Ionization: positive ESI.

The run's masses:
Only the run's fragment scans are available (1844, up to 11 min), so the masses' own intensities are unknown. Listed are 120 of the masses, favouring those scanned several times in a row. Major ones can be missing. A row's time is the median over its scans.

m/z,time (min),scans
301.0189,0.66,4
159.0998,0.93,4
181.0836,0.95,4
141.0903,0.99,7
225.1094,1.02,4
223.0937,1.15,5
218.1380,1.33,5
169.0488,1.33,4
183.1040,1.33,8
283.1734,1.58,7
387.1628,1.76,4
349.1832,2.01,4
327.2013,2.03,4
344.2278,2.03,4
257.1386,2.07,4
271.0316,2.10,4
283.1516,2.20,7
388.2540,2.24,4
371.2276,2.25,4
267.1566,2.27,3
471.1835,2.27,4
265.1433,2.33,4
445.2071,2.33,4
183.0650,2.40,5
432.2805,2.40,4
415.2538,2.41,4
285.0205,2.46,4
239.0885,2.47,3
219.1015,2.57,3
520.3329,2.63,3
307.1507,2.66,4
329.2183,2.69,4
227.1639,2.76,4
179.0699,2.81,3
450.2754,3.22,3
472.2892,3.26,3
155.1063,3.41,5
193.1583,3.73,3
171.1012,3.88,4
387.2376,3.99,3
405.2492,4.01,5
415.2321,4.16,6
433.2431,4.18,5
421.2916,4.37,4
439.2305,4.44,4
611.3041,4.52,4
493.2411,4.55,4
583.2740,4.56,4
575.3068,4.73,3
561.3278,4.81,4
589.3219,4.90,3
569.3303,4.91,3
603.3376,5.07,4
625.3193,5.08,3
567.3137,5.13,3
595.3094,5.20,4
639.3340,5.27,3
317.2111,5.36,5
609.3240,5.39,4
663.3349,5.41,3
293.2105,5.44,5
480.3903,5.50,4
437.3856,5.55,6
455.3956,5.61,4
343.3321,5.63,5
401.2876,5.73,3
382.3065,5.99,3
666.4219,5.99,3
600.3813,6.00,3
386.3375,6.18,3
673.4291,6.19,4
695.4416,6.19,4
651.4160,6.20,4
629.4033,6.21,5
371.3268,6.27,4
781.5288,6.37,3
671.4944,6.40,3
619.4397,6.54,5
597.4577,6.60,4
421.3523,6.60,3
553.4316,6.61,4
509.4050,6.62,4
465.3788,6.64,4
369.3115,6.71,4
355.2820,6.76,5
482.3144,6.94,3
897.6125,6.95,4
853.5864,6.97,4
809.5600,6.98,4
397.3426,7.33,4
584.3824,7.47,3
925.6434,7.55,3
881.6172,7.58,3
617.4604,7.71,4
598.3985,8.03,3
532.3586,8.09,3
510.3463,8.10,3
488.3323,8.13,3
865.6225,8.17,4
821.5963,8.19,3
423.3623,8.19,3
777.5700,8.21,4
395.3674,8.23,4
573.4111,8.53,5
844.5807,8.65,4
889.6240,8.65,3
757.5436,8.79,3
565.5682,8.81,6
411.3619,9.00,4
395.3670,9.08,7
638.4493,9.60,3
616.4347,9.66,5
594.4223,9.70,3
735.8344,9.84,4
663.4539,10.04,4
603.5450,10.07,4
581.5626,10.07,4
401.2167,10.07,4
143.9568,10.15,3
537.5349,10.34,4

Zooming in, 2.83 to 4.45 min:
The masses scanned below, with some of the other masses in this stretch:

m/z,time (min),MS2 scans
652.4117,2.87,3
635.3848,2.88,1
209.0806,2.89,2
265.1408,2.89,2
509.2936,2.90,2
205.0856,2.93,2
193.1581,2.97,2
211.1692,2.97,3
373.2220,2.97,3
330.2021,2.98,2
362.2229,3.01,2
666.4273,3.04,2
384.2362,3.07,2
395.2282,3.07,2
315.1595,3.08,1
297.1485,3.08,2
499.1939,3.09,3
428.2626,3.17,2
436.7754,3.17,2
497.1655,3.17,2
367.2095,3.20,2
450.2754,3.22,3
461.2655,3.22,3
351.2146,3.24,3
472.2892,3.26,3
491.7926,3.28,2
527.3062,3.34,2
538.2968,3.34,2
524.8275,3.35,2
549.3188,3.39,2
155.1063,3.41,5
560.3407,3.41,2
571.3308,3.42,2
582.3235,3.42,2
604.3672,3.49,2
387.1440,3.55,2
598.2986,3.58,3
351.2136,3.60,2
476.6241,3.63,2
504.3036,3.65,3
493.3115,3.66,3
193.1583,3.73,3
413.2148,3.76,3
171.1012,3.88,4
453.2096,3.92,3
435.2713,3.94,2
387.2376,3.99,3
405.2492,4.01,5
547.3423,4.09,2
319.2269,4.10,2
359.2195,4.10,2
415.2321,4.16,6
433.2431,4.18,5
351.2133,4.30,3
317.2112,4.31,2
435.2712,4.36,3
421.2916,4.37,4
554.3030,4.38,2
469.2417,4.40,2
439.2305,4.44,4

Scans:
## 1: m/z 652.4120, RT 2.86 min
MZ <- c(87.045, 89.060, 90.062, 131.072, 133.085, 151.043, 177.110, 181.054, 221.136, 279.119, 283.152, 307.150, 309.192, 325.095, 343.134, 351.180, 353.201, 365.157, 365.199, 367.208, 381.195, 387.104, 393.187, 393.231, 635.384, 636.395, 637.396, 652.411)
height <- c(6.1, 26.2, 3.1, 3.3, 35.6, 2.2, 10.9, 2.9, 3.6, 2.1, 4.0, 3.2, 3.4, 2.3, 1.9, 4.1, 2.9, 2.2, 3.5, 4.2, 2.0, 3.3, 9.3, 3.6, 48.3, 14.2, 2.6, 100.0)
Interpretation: [M+NH4]+ of C28H58O15, probably HO-PEG14-OH, OCCOCCOCCOCCOCCOCCOCCOCCOCCOCCOCCOCCOCCOCCO. This scan alone may not settle the call. Estimated probability 0.78.
Structure candidates for C28H58O15 [M+NH4]+, most likely first: HO-PEG14-OH, OCCOCCOCCOCCOCCOCCOCCOCCOCCOCCOCCOCCOCCOCCO: 0.78 | none of these: 0.22
Fragment ions: 652.411 C28H62NO15+ (precursor) | 635.384 C28H59O15+ (loss of NH3) | 351.180 C19H27O6+ | 309.192 C14H29O7+ from *CCOCCOCCOCCOCCOCCOCCO | 133.085 C6H13O3+ from *CCOCCOCCO | 89.060 C4H9O2+ from *CCOCCO

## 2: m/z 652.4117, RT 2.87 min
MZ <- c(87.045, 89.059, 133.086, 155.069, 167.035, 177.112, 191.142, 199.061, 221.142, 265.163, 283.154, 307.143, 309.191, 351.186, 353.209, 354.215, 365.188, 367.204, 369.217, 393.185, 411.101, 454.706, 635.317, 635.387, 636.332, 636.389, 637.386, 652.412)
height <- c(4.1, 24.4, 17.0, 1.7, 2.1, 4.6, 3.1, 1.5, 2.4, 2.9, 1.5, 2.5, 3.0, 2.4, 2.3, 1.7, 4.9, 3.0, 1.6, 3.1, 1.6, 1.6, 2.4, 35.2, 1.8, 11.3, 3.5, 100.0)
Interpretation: Ion formula C28H62NO15+; adduct and structure open. This scan alone may not settle the call.

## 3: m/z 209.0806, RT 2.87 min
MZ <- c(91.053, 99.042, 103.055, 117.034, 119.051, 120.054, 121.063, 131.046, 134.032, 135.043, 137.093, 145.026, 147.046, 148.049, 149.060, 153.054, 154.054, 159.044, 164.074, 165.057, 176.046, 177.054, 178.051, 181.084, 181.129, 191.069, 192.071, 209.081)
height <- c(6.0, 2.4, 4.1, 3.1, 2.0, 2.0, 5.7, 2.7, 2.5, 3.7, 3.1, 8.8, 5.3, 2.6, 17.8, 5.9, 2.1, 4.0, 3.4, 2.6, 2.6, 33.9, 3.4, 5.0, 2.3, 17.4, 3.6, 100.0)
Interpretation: C11H13O4+; most likely C11H12O4 as [M+H]+. No structure assigned. This scan alone may not settle the call. Estimated probability 0.89.
Structure candidates for C11H12O4 [M+H]+, most likely first: Sinapaldehyde, COc1cc(C=CC=O)cc(OC)c1O: 0.31 | Methyl ferulate, COC(=O)C=Cc1ccc(O)c(OC)c1: 0.03 | none of these: 0.66
Fragment ions: 209.081 C11H13O4+ (precursor) | 191.069 C11H11O3+ (loss of H2O) | 177.054 C10H9O3+ (loss of CH4O) | 159.044 C10H7O2+ | 153.054 C8H9O3+ (loss of C3H4O) | 149.060 C9H9O2+ (loss of C2H4O2)

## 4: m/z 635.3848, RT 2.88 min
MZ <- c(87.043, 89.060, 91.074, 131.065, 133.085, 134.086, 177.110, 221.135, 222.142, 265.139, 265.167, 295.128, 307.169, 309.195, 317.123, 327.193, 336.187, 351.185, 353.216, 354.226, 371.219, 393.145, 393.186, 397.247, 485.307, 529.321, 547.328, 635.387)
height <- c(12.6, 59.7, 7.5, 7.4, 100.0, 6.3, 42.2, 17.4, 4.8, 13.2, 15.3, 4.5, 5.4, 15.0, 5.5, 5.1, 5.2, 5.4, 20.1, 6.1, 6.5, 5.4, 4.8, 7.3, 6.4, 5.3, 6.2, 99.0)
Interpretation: Appears at about the same time as scan 1, and the two masses fit one molecule, C28H58O15, as [M+NH4]+ there and [M+H]+ here. [M+H]+ of C28H58O15, probably HO-PEG14-OH, OCCOCCOCCOCCOCCOCCOCCOCCOCCOCCOCCOCCOCCOCCO. This scan alone may not settle the call. Estimated probability 0.78.
Structure candidates for C28H58O15 [M+H]+, most likely first: HO-PEG14-OH, OCCOCCOCCOCCOCCOCCOCCOCCOCCOCCOCCOCCOCCOCCO: 0.78 | none of these: 0.22
Fragment ions: 635.387 C28H59O15+ (precursor) | 529.321 C24H49O12+ from *CCOCCOCCOCCOCCOCCOCCOCCOCCOCCOCCOCCO | 353.216 C16H33O8+ from *CCOCCOCCOCCOCCOCCOCCOCCO | 317.123 C14H21O8+ | 307.169 C21H23O2+ | 133.085 C6H13O3+ from *CCOCCOCCO | 89.060 C4H9O2+ from *CCOCCO | 87.043 C4H7O2+

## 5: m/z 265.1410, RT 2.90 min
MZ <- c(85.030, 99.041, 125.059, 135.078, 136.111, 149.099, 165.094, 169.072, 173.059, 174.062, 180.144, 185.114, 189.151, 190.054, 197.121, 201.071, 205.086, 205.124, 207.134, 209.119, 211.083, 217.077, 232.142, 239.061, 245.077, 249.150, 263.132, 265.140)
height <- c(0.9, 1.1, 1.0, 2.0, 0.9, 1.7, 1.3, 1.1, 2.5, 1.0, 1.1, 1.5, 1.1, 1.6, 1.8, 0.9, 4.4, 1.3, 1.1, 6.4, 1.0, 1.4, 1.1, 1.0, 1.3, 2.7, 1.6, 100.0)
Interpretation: Ion formula probably C13H22NaO4+. This scan alone may not settle the call.

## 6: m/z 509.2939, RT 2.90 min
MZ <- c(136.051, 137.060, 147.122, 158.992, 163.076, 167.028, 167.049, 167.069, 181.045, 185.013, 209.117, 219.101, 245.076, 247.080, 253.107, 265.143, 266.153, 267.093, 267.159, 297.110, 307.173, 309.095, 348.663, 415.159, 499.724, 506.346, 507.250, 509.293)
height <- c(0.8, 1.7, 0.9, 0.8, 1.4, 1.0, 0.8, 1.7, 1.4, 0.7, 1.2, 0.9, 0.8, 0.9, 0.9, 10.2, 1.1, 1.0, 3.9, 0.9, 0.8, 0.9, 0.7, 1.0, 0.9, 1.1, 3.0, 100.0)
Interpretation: C22H46NaO11+; most likely C22H46O11 as [M+Na]+. No structure assigned. Another ion of the same compound would help confirm this. Estimated probability 0.71.
Fragment ions: 509.293 C22H46NaO11+ (precursor) | 267.159 C15H23O4+ | 265.143 C15H21O4+ | 253.107 C13H17O5+ | 247.080 C10H15O7+ | 219.101 C13H15O3+ | 209.117 C12H17O3+ | 167.069 C9H11O3+ | 167.049 C12H7O+ | 163.076 C10H11O2+ | 158.992 C5H3O6+ | 137.060 C8H9O2+

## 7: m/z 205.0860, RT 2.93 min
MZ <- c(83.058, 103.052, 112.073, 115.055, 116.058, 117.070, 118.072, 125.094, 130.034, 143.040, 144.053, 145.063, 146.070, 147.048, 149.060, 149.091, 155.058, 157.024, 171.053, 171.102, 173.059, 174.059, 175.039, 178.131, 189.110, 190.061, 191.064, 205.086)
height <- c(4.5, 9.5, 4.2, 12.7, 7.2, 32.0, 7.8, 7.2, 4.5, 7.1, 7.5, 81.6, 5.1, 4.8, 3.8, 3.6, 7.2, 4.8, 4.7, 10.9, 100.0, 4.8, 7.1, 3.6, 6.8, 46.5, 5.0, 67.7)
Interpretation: C12H13O3+; most likely C12H12O3 as [M+H]+. No structure assigned. Estimated probability 0.73. Likely class: Naphthalenes. This scan alone may not settle the call.
Fragment ions: 205.086 C12H13O3+ (precursor) | 190.061 C11H10O3+• | 175.039 C10H7O3+ (loss of C2H6) | 173.059 C11H9O2+ (loss of CH4O) | 117.070 C9H9+ (loss of C3H4O3)

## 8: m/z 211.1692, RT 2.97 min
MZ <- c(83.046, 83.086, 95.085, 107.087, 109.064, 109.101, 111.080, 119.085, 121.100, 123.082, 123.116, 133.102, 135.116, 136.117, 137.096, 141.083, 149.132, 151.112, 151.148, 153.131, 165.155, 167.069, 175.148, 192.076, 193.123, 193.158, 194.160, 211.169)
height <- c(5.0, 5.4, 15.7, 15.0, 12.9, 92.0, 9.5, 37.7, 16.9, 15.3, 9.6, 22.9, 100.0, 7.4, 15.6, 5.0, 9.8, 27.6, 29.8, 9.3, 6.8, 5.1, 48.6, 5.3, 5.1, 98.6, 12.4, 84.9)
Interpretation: Ion formula C13H23O2+; adduct and structure open. May be an in-source fragment. Estimated probability 1.00.
Fragment ions: 211.169 C13H23O2+ (precursor) | 193.158 C13H21O+ (loss of H2O) | 175.148 C13H19+ (loss of 2 H2O) | 151.148 C11H19+ (loss of C2H4O2) | 151.112 C10H15O+ (loss of C3H8O) | 149.132 C11H17+ (loss of C2H6O2) | 137.096 C9H13O+ (loss of C4H10O) | 123.116 C9H15+ (loss of C4H8O2) | 121.100 C9H13+ (loss of C4H10O2) | 111.080 C7H11O+ (loss of C6H12O) | 109.101 C8H13+ (loss of C5H10O2) | 109.064 C7H9O+ (loss of C6H14O) | 95.085 C7H11+ (loss of C6H12O2)

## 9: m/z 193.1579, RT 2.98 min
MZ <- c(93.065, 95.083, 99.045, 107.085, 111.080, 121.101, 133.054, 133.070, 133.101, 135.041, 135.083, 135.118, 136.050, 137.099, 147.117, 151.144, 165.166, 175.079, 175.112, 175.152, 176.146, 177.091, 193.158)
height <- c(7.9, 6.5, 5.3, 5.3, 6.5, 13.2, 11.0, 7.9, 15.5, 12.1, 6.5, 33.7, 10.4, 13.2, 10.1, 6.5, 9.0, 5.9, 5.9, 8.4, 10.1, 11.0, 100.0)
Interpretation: Ion formula probably C13H21O+.

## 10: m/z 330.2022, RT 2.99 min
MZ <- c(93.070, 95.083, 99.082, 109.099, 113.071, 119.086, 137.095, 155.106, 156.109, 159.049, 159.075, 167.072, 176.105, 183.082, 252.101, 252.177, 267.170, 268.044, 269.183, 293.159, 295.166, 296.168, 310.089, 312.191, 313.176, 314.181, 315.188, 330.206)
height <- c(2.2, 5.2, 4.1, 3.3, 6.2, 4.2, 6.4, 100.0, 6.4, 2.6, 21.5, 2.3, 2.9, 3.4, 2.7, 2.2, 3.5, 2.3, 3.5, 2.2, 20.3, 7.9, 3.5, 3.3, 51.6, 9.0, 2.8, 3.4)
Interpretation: C15H28N3O5+; most likely C15H27N3O5 as [M+H]+. No structure assigned. Estimated probability 0.85.
Structure candidates for C15H27N3O5 [M+H]+, most likely first: 5-(carbamoylamino)-2-(8-oxononanoylamino)pentanoic acid, CC(=O)CCCCCCC(=O)NC(CCCNC(N)=O)C(=O)O: 0.41 | CCCCCC(=O)CCC(=O)NC(CCCNC(N)=O)C(=O)O (in silico): 0.06 | none of these: 0.53
Fragment ions: 313.176 C15H25N2O5+ (loss of NH3) | 295.166 C15H23N2O4+ (loss of H2O + NH3) | 155.106 C9H15O2+ (loss of C6H13N3O3) | 119.086 C9H11+ | 113.071 C5H9N2O+

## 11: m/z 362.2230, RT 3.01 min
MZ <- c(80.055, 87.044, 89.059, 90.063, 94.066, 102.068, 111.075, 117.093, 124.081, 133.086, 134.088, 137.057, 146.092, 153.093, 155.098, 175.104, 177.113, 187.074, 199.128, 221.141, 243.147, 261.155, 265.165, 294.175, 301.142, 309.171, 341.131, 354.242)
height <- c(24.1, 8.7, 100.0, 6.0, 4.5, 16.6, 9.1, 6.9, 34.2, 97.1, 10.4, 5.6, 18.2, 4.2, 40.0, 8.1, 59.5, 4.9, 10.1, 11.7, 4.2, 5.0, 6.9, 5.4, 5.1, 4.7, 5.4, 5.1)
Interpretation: Small ions: 146.092 C5H12N3O2+, 133.086 C6H13O3+, 87.044 C4H7O2+. Commonly read as 133.086 (polyethylene glycol unit), though other structures fit.

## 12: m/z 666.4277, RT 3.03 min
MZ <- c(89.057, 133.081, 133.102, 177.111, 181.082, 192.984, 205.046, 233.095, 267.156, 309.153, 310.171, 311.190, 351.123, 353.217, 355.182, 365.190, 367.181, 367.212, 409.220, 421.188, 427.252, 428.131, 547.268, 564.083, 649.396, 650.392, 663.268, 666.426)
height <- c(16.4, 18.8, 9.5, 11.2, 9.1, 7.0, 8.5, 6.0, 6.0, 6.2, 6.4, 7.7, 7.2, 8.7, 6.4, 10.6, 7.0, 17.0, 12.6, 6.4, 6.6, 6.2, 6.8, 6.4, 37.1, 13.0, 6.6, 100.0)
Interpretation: Ion formula probably C29H64NO15+. This scan alone may not settle the call.

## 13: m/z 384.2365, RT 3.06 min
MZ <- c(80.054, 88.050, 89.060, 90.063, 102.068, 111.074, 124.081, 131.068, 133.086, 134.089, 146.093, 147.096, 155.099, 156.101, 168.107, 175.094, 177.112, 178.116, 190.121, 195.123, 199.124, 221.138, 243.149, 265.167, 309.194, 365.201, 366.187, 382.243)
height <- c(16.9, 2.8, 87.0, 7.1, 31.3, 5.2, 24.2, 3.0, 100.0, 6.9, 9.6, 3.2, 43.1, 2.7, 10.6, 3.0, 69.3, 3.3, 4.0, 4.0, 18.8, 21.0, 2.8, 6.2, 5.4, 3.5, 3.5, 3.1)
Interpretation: Ion formula probably C20H34NO6+. This scan alone may not settle the call. Estimated probability 0.87.
Fragment ions: 221.138 C10H21O5+ (loss of C10H13NO) | 133.086 C6H13O3+ | 89.060 C4H9O2+

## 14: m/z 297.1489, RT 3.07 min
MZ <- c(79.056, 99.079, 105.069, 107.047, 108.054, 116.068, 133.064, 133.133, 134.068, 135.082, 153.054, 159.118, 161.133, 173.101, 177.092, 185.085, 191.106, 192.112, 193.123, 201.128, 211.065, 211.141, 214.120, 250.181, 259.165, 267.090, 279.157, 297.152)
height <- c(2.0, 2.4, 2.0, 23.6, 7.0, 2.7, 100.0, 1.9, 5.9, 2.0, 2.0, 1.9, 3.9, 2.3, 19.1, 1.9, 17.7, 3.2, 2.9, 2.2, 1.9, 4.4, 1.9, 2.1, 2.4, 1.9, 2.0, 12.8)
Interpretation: C19H21O3+; most likely C19H20O3 as [M+H]+. No structure assigned. This scan alone may not settle the call. Estimated probability 0.73.
Fragment ions: 191.106 C12H15O2+ (loss of C7H6O) | 177.092 C11H13O2+ (loss of C8H8O) | 133.064 C9H9O+ (loss of C10H12O2)

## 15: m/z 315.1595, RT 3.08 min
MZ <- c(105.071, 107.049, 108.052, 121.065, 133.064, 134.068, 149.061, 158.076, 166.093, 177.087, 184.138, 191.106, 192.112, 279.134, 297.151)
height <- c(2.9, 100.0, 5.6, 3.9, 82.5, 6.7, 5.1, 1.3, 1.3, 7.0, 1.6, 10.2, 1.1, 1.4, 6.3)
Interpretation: [M+H]+ of C19H22O4; best candidate, uncertain: Platyphyllonol, O=C(CCc1ccc(O)cc1)CC(O)CCc1ccc(O)cc1. Estimated probability 0.66. Likely class: Diarylheptanoids.
Structure candidates for C19H22O4 [M+H]+, most likely first: Platyphyllonol, O=C(CCc1ccc(O)cc1)CC(O)CCc1ccc(O)cc1: 0.66 | none of these: 0.34
Fragment ions: 191.106 C12H15O2+ (loss of C7H8O2) | 133.064 C9H9O+ (loss of C10H14O3) | 107.049 C7H7O+

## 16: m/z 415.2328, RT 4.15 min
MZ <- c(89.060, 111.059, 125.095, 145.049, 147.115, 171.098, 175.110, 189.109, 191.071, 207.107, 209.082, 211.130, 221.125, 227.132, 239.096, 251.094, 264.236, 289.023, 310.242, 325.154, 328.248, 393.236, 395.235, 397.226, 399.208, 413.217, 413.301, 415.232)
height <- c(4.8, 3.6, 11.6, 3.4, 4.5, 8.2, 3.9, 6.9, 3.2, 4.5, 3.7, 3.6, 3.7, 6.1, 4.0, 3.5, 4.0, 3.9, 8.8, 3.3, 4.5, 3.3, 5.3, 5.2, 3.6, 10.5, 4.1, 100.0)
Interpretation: Ion formula probably C22H31N4O4+. This scan alone may not settle the call.

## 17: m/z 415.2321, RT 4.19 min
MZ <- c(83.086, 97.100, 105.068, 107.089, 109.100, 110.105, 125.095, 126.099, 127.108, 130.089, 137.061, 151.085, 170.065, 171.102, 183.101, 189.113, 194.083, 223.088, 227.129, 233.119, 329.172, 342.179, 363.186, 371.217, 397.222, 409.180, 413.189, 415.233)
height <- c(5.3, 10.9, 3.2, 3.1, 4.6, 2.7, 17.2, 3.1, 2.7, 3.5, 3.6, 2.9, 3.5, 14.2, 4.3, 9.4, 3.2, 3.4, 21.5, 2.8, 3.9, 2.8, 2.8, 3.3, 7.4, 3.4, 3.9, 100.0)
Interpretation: Ion formula C21H35O8+; adduct and structure open. Another ion of the same compound would help confirm this.

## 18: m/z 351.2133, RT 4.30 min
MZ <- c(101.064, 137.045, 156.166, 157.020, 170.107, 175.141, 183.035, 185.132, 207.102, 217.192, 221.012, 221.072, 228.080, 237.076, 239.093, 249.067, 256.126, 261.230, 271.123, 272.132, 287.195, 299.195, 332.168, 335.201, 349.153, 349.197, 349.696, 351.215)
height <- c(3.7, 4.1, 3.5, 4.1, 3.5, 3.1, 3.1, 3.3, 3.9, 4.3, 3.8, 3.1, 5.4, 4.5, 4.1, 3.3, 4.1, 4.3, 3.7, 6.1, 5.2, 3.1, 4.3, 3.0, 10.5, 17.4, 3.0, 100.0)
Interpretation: Ion formula probably C18H32NaO5+. This scan alone may not settle the call.

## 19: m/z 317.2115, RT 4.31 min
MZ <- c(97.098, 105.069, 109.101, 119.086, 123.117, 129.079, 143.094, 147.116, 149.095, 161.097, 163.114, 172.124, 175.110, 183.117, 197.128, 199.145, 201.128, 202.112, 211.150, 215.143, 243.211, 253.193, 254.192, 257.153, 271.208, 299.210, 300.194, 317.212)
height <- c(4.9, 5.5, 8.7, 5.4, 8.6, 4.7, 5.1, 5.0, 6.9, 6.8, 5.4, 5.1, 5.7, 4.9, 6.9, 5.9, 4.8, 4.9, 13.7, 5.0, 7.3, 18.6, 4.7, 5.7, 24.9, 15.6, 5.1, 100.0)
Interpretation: C20H29O3+; most likely C20H28O3 as [M+H]+. No structure assigned.

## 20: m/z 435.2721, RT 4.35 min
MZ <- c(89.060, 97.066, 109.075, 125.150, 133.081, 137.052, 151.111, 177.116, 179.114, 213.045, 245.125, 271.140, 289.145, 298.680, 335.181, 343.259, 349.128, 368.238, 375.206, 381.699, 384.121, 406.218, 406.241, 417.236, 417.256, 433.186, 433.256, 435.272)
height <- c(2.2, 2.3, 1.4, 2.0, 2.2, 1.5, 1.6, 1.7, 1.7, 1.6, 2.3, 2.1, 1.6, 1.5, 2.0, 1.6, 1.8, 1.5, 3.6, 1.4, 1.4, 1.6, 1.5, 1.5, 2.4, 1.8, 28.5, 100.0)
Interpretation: Ion formula probably C23H40NaO6+. This scan alone may not settle the call.

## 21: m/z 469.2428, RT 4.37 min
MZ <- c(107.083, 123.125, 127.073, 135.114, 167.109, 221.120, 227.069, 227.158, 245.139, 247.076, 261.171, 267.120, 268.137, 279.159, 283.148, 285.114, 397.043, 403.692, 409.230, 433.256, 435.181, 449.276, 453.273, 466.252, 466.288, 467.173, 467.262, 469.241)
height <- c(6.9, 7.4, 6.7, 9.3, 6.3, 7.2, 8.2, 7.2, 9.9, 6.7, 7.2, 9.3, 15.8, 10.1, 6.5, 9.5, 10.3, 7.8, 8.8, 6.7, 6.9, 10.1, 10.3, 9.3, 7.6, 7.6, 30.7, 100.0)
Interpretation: Ion formula probably C23H34N4NaO5+. Another ion of the same compound would help confirm this.

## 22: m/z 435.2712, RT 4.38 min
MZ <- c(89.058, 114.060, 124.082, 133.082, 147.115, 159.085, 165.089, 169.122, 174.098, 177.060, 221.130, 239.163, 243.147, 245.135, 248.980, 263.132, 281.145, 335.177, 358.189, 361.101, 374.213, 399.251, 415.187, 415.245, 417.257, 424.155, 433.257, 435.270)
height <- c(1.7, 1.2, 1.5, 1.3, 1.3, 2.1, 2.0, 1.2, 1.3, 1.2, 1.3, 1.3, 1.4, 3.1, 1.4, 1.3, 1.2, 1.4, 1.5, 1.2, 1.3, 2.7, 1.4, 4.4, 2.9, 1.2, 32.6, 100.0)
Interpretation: Ion formula probably C23H40NaO6+.

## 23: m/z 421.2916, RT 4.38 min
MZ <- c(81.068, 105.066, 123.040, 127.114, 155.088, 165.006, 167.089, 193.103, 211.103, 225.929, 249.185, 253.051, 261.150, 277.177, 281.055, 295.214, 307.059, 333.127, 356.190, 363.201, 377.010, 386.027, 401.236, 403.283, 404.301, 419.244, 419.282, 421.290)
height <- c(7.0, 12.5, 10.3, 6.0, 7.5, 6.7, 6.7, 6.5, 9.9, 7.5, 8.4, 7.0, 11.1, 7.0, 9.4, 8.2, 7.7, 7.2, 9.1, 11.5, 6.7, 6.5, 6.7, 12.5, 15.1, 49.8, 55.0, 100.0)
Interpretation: Small ions: 105.066 C3H9N2O2+.

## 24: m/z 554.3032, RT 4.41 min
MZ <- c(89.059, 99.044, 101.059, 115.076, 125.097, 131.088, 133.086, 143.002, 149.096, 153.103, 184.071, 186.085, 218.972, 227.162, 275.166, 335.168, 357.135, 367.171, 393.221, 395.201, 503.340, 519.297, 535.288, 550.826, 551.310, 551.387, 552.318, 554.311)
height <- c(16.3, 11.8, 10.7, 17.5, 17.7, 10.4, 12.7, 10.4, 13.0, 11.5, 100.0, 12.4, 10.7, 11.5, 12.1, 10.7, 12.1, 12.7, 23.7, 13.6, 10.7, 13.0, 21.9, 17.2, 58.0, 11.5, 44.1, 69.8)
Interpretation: Small ions: 149.096 C10H13O+, 133.086 C6H13O3+, 115.076 C6H11O2+, 101.059 C5H9O2+, 99.044 C5H7O2+.

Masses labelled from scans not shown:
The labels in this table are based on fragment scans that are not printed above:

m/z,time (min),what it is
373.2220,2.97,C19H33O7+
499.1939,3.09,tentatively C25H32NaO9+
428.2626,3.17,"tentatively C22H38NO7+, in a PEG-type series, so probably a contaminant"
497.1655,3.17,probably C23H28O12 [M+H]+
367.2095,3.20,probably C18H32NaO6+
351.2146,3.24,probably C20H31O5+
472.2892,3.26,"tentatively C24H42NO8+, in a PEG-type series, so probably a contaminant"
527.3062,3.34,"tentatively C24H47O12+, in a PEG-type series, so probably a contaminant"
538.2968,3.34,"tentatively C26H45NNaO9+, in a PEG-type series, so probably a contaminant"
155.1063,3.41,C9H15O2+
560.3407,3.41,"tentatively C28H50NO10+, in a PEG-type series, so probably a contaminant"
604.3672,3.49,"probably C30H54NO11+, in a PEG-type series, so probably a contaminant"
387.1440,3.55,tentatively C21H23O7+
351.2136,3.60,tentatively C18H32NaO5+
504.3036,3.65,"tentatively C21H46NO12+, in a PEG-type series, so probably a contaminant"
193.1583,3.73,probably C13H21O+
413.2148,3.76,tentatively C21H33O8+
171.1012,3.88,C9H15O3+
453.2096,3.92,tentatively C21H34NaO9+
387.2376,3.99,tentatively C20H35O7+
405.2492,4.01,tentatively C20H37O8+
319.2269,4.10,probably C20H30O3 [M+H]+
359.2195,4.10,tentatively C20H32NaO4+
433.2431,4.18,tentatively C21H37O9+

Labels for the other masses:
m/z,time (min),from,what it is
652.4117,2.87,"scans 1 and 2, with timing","probably [M+NH4]+ of the molecule that gives 635.3848 (likely HO-PEG14-OH), usually a lab contaminant"
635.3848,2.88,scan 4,"likely HO-PEG14-OH, C28H58O15 [M+H]+, usually a lab contaminant"
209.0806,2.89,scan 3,probably C11H12O4 [M+H]+
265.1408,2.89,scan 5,tentatively C13H22NaO4+
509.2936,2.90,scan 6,probably C22H46O11 [M+Na]+
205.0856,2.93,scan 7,probably C12H12O3 [M+H]+
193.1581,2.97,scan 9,tentatively C13H21O+
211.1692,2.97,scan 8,C13H23O2+
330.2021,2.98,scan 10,probably C15H27N3O5 [M+H]+
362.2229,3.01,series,"likely an ethoxylated polymer, in a series 44.026 Da apart in neutral mass"
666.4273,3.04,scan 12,tentatively C29H64NO15+
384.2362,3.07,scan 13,"tentatively C20H34NO6+, in a PEG-type series, so probably a contaminant"
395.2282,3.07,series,"likely an ethoxylated polymer, in a series 44.026 Da apart in neutral mass"
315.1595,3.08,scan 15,"tentatively Platyphyllonol, C19H22O4 [M+H]+"
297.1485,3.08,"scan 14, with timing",probably [M+H-H2O]+ of the molecule that gives 315.1595 (tentatively Platyphyllonol)
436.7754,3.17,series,"likely an ethoxylated polymer, in a series 44.026 Da apart in neutral mass"
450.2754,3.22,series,"likely an ethoxylated polymer, in a series 44.026 Da apart in neutral mass"
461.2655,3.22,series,"likely an ethoxylated polymer, in a series 44.026 Da apart in neutral mass"
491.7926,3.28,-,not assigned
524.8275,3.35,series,"likely an ethoxylated polymer, in a series 44.026 Da apart in neutral mass"
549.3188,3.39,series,"likely an ethoxylated polymer, in a series 44.026 Da apart in neutral mass"
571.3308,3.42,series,"likely an ethoxylated polymer, in a series 44.026 Da apart in neutral mass"
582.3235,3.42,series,"likely an ethoxylated polymer, in a series 44.026 Da apart in neutral mass"
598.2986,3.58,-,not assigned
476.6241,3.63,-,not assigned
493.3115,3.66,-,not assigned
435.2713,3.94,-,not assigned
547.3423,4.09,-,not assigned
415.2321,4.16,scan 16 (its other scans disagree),tentatively C22H31N4O4+
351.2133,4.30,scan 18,tentatively C18H32NaO5+
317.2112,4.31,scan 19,probably C20H28O3 [M+H]+
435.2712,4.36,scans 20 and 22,tentatively C23H40NaO6+
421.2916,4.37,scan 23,not assigned
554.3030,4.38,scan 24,not assigned
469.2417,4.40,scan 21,tentatively C23H34N4NaO5+
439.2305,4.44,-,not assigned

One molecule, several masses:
- At 2.88 min, 2 masses probably come from one molecule, likely HO-PEG14-OH (C28H58O15), usually a lab contaminant: 635.3848 [M+H]+ and 652.4117 [M+NH4]+.
- At 3.08 min, 2 masses probably come from one molecule, tentatively Platyphyllonol (C19H22O4): 315.1595 [M+H]+ and 297.1485 [M+H-H2O]+.